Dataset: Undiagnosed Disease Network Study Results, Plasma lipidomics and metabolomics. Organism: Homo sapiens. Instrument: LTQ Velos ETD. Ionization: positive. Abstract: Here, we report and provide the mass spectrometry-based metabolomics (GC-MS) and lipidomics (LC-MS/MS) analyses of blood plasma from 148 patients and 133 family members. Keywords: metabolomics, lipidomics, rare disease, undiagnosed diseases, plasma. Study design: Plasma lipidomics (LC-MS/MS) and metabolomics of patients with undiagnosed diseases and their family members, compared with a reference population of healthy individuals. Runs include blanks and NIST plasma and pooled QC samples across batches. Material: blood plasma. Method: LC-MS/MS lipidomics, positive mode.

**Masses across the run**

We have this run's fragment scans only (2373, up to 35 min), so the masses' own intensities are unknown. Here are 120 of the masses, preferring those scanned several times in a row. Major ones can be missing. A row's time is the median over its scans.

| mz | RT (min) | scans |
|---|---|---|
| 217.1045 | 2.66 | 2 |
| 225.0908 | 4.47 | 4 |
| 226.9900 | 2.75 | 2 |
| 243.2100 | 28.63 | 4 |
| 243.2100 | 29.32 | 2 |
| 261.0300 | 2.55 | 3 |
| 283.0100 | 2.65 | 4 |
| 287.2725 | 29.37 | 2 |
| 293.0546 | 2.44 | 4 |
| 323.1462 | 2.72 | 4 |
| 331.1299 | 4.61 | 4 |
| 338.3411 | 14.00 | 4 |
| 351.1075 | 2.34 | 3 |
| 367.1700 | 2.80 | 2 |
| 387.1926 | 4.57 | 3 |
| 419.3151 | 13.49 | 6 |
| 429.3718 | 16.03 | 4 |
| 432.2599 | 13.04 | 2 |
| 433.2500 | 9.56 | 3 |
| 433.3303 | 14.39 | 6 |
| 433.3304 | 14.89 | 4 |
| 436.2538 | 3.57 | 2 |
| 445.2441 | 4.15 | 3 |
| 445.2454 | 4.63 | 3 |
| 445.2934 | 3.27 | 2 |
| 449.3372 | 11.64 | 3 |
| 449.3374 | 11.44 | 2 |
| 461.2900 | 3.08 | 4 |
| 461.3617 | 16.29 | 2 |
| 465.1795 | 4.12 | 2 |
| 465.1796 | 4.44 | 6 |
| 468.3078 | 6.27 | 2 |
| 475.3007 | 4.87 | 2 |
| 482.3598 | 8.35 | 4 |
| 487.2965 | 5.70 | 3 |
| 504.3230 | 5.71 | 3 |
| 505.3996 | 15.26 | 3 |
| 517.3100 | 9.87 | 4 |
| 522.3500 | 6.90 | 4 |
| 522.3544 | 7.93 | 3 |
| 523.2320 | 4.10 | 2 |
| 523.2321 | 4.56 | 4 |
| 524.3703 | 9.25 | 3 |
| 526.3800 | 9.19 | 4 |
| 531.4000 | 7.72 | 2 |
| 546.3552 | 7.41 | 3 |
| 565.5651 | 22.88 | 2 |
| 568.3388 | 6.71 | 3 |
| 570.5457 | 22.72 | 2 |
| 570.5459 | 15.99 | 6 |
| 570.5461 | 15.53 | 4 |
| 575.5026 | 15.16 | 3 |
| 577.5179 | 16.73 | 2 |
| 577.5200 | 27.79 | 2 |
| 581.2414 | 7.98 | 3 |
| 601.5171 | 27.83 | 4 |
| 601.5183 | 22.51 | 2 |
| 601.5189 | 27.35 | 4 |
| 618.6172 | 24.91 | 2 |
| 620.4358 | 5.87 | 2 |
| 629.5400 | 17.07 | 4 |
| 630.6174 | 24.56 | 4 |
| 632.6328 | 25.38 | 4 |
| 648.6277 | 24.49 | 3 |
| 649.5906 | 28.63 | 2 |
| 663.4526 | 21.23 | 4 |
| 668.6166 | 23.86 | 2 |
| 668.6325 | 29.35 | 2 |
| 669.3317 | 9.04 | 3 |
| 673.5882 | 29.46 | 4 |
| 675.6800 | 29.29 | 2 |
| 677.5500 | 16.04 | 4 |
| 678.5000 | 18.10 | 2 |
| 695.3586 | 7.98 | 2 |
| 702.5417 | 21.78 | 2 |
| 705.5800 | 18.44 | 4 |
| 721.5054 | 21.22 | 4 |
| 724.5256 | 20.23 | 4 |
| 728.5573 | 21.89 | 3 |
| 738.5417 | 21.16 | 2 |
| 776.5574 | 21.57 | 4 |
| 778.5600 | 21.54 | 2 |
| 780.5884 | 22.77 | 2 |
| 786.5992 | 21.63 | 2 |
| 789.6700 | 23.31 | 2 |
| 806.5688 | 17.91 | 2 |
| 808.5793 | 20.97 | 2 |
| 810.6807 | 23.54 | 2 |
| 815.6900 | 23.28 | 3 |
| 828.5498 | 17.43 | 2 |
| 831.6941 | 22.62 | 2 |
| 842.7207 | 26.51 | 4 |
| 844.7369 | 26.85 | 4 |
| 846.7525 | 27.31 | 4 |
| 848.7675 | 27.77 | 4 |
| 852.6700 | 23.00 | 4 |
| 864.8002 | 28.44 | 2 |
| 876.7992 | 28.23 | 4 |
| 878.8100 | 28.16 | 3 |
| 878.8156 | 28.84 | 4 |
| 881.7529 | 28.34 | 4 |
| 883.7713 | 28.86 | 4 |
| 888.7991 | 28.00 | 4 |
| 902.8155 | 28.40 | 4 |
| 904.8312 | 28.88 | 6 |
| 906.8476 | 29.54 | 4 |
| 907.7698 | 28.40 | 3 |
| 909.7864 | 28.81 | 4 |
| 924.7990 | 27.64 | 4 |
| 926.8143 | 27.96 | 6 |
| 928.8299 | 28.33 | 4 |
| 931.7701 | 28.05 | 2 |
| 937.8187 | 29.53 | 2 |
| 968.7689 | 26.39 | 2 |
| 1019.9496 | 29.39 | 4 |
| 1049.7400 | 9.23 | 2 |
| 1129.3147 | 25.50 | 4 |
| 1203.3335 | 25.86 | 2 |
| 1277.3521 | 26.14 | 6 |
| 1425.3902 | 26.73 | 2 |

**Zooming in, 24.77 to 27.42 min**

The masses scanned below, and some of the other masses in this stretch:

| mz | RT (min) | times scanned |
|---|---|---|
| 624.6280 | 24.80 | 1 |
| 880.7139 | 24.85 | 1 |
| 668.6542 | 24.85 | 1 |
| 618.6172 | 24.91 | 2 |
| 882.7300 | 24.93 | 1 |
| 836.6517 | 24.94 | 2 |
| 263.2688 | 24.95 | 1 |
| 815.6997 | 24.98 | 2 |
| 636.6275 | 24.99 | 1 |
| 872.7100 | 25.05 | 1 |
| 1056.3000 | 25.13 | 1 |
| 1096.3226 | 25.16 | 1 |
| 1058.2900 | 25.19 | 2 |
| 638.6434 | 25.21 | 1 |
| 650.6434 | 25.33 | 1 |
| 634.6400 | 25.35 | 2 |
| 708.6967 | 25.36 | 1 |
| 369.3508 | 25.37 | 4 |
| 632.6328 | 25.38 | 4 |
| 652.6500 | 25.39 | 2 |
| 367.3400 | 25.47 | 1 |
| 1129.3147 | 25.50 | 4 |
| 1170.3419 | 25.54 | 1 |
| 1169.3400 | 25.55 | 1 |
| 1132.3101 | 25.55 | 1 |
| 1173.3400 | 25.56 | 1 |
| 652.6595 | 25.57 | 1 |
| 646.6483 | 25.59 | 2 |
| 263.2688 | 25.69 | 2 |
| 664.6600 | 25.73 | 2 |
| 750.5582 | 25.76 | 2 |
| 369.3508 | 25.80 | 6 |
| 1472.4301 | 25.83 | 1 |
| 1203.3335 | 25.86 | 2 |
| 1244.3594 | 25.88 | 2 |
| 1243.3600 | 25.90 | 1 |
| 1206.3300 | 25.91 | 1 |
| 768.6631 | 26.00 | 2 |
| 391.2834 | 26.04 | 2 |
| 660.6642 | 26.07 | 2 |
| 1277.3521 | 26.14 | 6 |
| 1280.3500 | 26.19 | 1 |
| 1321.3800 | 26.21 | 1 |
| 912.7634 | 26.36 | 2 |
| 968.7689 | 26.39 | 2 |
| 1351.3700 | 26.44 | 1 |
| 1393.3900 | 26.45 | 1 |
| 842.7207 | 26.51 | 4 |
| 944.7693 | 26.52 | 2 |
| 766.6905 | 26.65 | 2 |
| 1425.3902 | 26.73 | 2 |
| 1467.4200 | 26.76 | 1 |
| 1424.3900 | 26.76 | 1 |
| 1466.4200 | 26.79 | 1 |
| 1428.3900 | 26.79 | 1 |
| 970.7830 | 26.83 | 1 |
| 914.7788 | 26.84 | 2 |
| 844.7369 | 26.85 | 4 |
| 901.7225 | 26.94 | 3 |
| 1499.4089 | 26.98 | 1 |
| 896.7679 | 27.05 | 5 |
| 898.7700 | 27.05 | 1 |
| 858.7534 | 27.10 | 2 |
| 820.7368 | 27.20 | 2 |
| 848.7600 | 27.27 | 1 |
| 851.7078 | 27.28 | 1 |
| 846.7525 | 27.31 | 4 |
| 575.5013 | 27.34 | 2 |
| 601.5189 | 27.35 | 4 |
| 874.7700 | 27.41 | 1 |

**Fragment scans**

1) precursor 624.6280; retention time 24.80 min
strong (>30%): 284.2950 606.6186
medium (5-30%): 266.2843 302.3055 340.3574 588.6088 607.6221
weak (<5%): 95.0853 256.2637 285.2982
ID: Lipid Cer 40:0;O2 (C40H81NO3, [M+H]+), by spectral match.
Assigned peaks:
606.6186 C40H80NO2+ (loss of H2O)
588.6088 C40H78NO+ (loss of 2 H2O)
340.3574 C22H46NO+
302.3055 C18H40NO2+
284.2950 C18H38NO+
266.2843 C18H36N+
256.2637 C16H34NO+
95.0853 C7H11+

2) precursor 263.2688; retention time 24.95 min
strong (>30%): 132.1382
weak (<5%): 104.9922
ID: Tentative composition C14H35N2O2+.
Assigned peaks:
132.1382 C7H18NO+

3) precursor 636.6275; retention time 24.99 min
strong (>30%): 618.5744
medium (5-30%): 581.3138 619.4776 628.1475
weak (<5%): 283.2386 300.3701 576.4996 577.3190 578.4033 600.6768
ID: Tentative composition C41H82NO3+. Much of the strong signal is not assigned to this ion.

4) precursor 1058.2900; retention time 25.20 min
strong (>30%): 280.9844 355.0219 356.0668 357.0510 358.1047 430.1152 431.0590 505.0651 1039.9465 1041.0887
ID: Reads as siloxane background ion. This scan alone may not settle the call.

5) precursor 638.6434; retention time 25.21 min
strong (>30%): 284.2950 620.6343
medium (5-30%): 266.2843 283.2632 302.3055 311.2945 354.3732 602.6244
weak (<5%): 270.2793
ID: Likely the lipid Cer 41:0;O2 (C41H83NO3, [M+H]+).
Assigned peaks:
620.6343 C41H82NO2+ (loss of H2O)
602.6244 C41H80NO+ (loss of 2 H2O)
354.3732 C23H48NO+
311.2945 C20H39O2+
302.3055 C18H40NO2+
284.2950 C18H38NO+
283.2632 C18H35O2+
266.2843 C18H36N+

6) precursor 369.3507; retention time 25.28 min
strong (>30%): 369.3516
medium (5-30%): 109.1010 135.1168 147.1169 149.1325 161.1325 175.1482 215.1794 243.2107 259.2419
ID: The ion is C27H45+. Class: Steroids and steroid derivatives.
Assigned peaks:
369.3516 C27H45+ precursor
259.2419 C19H31+
243.2107 C18H27+
215.1794 C16H23+
175.1482 C13H19+
161.1325 C12H17+
149.1325 C11H17+
147.1169 C11H15+
135.1168 C10H15+
109.1010 C8H13+

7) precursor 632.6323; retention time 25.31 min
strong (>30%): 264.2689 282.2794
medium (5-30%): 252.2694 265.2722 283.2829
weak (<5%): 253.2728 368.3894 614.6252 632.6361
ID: Fragments are those of a ceramide. Mass fits Cer 18:1;O2/24:0, C42H83NO3, as [M+H-H2O]+.
Assigned peaks:
632.6361 C42H82NO2+ precursor
368.3894 C24H50NO+
282.2794 C18H36NO+
264.2689 C18H34N+

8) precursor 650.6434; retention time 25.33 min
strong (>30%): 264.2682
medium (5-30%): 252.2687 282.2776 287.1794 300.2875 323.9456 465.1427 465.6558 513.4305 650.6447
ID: Lipid: Cer 18:1;O2/24:0 (C42H83NO3, [M+H]+).
Assigned peaks:
650.6447 C42H84NO3+ precursor
264.2682 C18H34N+
252.2687 C17H34N+

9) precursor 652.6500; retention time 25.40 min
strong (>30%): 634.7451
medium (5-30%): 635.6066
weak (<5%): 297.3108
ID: Tentative composition C42H84NO3+. The selected precursor is its M+2 isotope peak.

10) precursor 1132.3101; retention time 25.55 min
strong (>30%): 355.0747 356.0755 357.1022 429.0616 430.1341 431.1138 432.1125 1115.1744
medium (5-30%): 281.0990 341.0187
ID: Reads as siloxane background ion. This scan alone may not settle the call.

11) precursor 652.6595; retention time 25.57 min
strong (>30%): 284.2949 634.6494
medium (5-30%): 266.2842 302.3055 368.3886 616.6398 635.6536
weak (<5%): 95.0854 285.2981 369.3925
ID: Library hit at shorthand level: Cer 42:0;O2 | C42H85NO3 | [M+H]+.
Assigned peaks:
634.6494 C42H84NO2+ (loss of H2O)
616.6398 C42H82NO+ (loss of 2 H2O)
368.3886 C24H50NO+
302.3055 C18H40NO2+
284.2949 C18H38NO+
266.2842 C18H36N+
95.0854 C7H11+

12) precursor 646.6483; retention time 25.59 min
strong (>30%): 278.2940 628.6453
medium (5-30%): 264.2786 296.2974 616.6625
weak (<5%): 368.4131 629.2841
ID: The ion is C43H84NO2+. This scan alone may not settle the call.

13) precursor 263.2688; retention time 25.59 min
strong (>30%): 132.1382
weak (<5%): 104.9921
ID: Tentative composition C14H35N2O2+.
Assigned peaks:
132.1382 C7H18NO+

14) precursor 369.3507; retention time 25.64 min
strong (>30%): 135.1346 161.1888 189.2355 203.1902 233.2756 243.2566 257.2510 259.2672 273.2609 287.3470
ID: The ion is C27H45+. This scan alone may not settle the call. Much of the strong signal is not assigned to this ion.

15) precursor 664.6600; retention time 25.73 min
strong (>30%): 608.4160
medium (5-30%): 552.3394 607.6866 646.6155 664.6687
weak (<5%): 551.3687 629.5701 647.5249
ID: The ion is C43H86NO3+. This scan alone may not settle the call. Much of the strong signal is not assigned to this ion.

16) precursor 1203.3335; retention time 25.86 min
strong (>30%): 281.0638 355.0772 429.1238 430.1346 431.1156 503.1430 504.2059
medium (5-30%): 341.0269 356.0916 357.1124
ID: Reads as siloxane background ion. This scan alone may not settle the call.

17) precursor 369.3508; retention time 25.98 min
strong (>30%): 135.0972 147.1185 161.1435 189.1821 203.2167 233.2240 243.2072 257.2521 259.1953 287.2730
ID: The ion is C27H45+. This scan alone may not settle the call. Much of the strong signal is not assigned to this ion.

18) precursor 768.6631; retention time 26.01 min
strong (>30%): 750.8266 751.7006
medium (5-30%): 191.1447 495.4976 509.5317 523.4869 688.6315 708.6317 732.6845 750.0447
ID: Tentative composition C53H86NO2+. This scan alone may not settle the call.

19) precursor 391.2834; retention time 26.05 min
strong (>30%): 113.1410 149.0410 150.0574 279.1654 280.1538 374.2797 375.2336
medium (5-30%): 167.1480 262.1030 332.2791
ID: Tentative composition C24H39O4+. Much of the strong signal is not assigned to this ion.

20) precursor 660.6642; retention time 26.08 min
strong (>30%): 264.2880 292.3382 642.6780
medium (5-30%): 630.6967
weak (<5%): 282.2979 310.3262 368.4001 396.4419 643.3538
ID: The ion is C44H86NO2+. This scan alone may not settle the call. Much of the strong signal is not assigned to this ion.

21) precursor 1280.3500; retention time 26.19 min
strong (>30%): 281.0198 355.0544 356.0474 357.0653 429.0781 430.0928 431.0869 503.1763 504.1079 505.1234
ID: Reads as siloxane background ion. This scan alone may not settle the call.

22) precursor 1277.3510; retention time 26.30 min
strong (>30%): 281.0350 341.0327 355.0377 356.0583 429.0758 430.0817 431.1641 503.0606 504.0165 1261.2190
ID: Reads as siloxane background ion. This scan alone may not settle the call.

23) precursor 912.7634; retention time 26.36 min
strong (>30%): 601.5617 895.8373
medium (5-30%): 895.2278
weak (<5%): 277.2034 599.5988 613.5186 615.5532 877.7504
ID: Tentative composition C57H102NO7+. This scan alone may not settle the call.
Assigned peaks:
613.5186 C40H69O4+

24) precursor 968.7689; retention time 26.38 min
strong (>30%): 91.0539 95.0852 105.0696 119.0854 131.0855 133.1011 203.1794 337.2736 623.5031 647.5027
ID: [M+NH4]+ of TG 60:12, C63H98O6 (rule-based lipid annotation).
Assigned peaks:
647.5027 C43H67O4+
623.5031 C41H67O4+
337.2736 C21H37O3+
203.1794 C15H23+
133.1011 C10H13+
131.0855 C10H11+
119.0854 C9H11+
105.0696 C8H9+
95.0852 C7H11+
91.0539 C7H7+

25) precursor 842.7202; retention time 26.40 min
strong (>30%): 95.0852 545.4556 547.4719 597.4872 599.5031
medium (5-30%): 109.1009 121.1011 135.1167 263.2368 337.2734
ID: [M+NH4]+ of TG 50:5, C53H92O6 (rule-based lipid annotation).
Assigned peaks:
599.5031 C39H67O4+
597.4872 C39H65O4+
547.4719 C35H63O4+
545.4556 C35H61O4+
337.2734 C21H37O3+
263.2368 C18H31O+
135.1167 C10H15+
121.1011 C9H13+
109.1009 C8H13+
95.0852 C7H11+

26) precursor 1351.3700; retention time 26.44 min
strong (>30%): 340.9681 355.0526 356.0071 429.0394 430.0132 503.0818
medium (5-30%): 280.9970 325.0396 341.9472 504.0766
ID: Reads as siloxane background ion. This scan alone may not settle the call.

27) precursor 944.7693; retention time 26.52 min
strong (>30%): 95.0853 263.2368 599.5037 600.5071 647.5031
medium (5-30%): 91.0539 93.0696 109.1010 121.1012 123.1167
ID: Level 3: TG 58:10 | C61H98O6 | [M+NH4]+.
Assigned peaks:
647.5031 C43H67O4+
599.5037 C39H67O4+
263.2368 C18H31O+
123.1167 C9H15+
121.1012 C9H13+
109.1010 C8H13+
95.0853 C7H11+
93.0696 C7H9+
91.0539 C7H7+

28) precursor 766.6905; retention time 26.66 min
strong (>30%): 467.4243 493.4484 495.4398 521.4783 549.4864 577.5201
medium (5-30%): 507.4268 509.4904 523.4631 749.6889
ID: The ion is C47H92NO6+. This scan alone may not settle the call.
Assigned peaks:
577.5201 C37H69O4+
549.4864 C35H65O4+
509.4904 C33H65O3+
495.4398 C31H59O4+

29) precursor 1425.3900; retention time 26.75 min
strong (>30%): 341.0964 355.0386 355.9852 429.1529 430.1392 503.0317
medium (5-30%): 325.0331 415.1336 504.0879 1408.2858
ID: Reads as siloxane background ion. This scan alone may not settle the call.

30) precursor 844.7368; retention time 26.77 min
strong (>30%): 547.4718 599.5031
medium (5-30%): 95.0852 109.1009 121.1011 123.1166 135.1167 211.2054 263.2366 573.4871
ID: [M+NH4]+ of TG 50:4, C53H94O6 (rule-based lipid annotation).
Assigned peaks:
599.5031 C39H67O4+
573.4871 C37H65O4+
547.4718 C35H63O4+
263.2366 C18H31O+
211.2054 C14H27O+
135.1167 C10H15+
123.1166 C9H15+
121.1011 C9H13+
109.1009 C8H13+
95.0852 C7H11+

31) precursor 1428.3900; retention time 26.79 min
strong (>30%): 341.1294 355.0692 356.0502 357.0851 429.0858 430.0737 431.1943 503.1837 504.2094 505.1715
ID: Reads as siloxane background ion. This scan alone may not settle the call.

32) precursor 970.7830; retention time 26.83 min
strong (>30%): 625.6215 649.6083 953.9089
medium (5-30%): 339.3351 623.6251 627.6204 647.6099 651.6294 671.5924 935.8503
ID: Tentative composition C63H104NO6+.

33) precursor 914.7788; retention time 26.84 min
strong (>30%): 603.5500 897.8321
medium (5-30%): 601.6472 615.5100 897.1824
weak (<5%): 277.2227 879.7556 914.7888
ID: The ion is C57H104NO7+. This scan alone may not settle the call.

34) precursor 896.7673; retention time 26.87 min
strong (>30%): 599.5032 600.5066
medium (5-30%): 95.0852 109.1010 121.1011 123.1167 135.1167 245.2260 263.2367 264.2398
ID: [M+NH4]+ of TG 54:6, C57H98O6 (rule-based lipid annotation). Sum composition; the individual chains are not resolved.
Assigned peaks:
599.5032 C39H67O4+
263.2367 C18H31O+
245.2260 C18H29+
135.1167 C10H15+
123.1167 C9H15+
121.1011 C9H13+
109.1010 C8H13+
95.0852 C7H11+

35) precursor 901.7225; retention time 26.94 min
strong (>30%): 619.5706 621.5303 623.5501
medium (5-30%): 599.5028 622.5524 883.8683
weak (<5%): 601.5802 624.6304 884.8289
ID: The ion is C57H98NaO6+. This scan alone may not settle the call.

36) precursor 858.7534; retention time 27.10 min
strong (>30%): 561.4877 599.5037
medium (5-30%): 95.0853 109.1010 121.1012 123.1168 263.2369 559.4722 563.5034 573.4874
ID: [M+NH4]+ of TG 51:4, C54H96O6 (rule-based lipid annotation). Sum composition; the individual chains are not resolved.
Assigned peaks:
599.5037 C39H67O4+
573.4874 C37H65O4+
563.5034 C36H67O4+
561.4877 C36H65O4+
559.4722 C36H63O4+
263.2369 C18H31O+
123.1168 C9H15+
121.1012 C9H13+
109.1010 C8H13+
95.0853 C7H11+

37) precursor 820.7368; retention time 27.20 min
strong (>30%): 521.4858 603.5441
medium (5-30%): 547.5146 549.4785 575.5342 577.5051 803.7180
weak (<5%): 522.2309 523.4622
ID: The ion is C51H98NO6+. This scan alone may not settle the call.

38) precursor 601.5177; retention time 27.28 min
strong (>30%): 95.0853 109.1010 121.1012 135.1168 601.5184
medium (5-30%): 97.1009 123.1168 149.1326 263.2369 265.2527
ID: Tentative composition C39H69O4+.
Assigned peaks:
601.5184 C39H69O4+ precursor
265.2527 C18H33O+
263.2369 C18H31O+
149.1326 C11H17+
135.1168 C10H15+
123.1168 C9H15+
121.1012 C9H13+
109.1010 C8H13+
97.1009 C7H13+
95.0853 C7H11+

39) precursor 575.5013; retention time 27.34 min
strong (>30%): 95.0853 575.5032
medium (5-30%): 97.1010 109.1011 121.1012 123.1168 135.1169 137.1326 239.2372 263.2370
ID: Likely formula C37H68O5 ([M+H-H2O]+, ion C37H67O4+).
Assigned peaks:
575.5032 C37H67O4+ precursor
263.2370 C18H31O+
239.2372 C16H31O+
137.1326 C10H17+
135.1169 C10H15+
123.1168 C9H15+
121.1012 C9H13+
109.1011 C8H13+
97.1010 C7H13+
95.0853 C7H11+

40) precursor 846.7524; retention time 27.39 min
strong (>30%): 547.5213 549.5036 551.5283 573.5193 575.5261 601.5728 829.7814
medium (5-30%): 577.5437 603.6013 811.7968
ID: The ion is C53H100NO6+. This scan alone may not settle the call.

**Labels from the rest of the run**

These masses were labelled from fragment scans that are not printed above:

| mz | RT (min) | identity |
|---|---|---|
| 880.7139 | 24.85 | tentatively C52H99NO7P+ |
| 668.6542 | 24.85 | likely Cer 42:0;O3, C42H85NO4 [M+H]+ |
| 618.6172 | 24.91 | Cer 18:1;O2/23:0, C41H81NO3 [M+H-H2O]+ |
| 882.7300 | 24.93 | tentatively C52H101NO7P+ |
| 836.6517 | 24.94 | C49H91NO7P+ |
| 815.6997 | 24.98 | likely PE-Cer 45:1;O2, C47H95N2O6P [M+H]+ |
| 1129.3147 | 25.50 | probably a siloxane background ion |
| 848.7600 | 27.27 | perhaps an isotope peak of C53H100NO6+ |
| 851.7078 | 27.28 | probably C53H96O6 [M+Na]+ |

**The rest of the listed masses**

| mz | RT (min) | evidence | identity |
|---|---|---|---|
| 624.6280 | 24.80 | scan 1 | putatively Cer 40:0;O2, C40H81NO3 [M+H]+ |
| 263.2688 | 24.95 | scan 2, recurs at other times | tentatively C14H35N2O2+ (perhaps background, or a peak's tail) |
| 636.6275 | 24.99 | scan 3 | tentatively C41H82NO3+ (the spectrum may be mixed) |
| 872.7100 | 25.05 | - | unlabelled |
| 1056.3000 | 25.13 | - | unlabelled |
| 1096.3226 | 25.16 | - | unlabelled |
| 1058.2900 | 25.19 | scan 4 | probably a siloxane background ion |
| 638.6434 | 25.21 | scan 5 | likely Cer 41:0;O2, C41H83NO3 [M+H]+ |
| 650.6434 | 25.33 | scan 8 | Cer 18:1;O2/24:0, C42H83NO3 [M+H]+ |
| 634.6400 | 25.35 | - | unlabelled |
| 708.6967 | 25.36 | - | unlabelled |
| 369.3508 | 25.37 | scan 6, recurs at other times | C27H45+ (perhaps background, or a peak's tail) |
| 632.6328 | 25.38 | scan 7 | Cer 18:1;O2/24:0, C42H83NO3 [M+H-H2O]+ |
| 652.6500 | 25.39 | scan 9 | perhaps an isotope peak of C42H84NO3+ |
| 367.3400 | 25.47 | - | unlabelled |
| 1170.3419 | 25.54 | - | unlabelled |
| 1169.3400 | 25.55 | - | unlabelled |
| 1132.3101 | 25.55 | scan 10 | probably a siloxane background ion |
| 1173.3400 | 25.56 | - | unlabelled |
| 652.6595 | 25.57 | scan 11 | putatively Cer 42:0;O2, C42H85NO3 [M+H]+ |
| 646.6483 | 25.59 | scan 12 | probably C43H84NO2+ |
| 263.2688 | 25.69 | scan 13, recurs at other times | tentatively C14H35N2O2+ (perhaps background, or a peak's tail) |
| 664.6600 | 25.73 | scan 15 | probably C43H86NO3+ (the spectrum may be mixed) |
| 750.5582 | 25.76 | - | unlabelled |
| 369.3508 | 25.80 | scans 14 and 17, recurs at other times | probably C27H45+ (the spectrum may be mixed) (perhaps background, or a peak's tail) |
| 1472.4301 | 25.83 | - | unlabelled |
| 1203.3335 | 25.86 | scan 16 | probably a siloxane background ion |
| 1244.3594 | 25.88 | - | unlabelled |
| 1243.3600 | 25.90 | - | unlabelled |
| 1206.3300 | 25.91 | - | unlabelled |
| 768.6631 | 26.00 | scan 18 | tentatively C53H86NO2+ |
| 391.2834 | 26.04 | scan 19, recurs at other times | tentatively C24H39O4+ (the spectrum may be mixed) (perhaps background, or a peak's tail) |
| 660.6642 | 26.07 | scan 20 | probably C44H86NO2+ (the spectrum may be mixed) |
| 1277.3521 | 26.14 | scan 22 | probably a siloxane background ion |
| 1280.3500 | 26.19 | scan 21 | probably a siloxane background ion |
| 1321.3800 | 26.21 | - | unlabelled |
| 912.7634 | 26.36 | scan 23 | tentatively C57H102NO7+ |
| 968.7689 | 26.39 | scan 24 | TG 60:12, C63H98O6 [M+NH4]+ |
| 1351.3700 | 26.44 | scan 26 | probably a siloxane background ion |
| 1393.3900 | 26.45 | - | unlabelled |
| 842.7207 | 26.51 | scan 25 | TG 50:5, C53H92O6 [M+NH4]+ |
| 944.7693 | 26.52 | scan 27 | TG 58:10, C61H98O6 [M+NH4]+ |
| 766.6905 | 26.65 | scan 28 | probably C47H92NO6+ |
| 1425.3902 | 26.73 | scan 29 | probably a siloxane background ion |
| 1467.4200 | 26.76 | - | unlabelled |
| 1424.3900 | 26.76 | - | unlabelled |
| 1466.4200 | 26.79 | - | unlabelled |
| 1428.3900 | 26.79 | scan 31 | probably a siloxane background ion |
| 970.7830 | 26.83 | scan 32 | tentatively C63H104NO6+ |
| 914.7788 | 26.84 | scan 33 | probably C57H104NO7+ |
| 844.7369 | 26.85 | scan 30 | TG 50:4, C53H94O6 [M+NH4]+ |
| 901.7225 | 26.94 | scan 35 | probably C57H98NaO6+ |
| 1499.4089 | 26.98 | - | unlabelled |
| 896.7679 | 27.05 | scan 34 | TG 54:6, C57H98O6 [M+NH4]+ |
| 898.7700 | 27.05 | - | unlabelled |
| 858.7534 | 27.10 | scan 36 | TG 51:4, C54H96O6 [M+NH4]+ |
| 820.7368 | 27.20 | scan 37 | probably C51H98NO6+ |
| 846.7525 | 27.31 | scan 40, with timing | probably [M+NH4]+ of the molecule that gives 851.7078 (C53H96O6) |
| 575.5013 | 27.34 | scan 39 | probably C37H68O5 [M+H-H2O]+ |
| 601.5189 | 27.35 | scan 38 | tentatively C39H69O4+ |
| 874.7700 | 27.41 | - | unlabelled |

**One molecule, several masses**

- At 27.28 min, 2 masses probably come from one molecule, C53H96O6: 851.7078 [M+Na]+ and 846.7525 [M+NH4]+.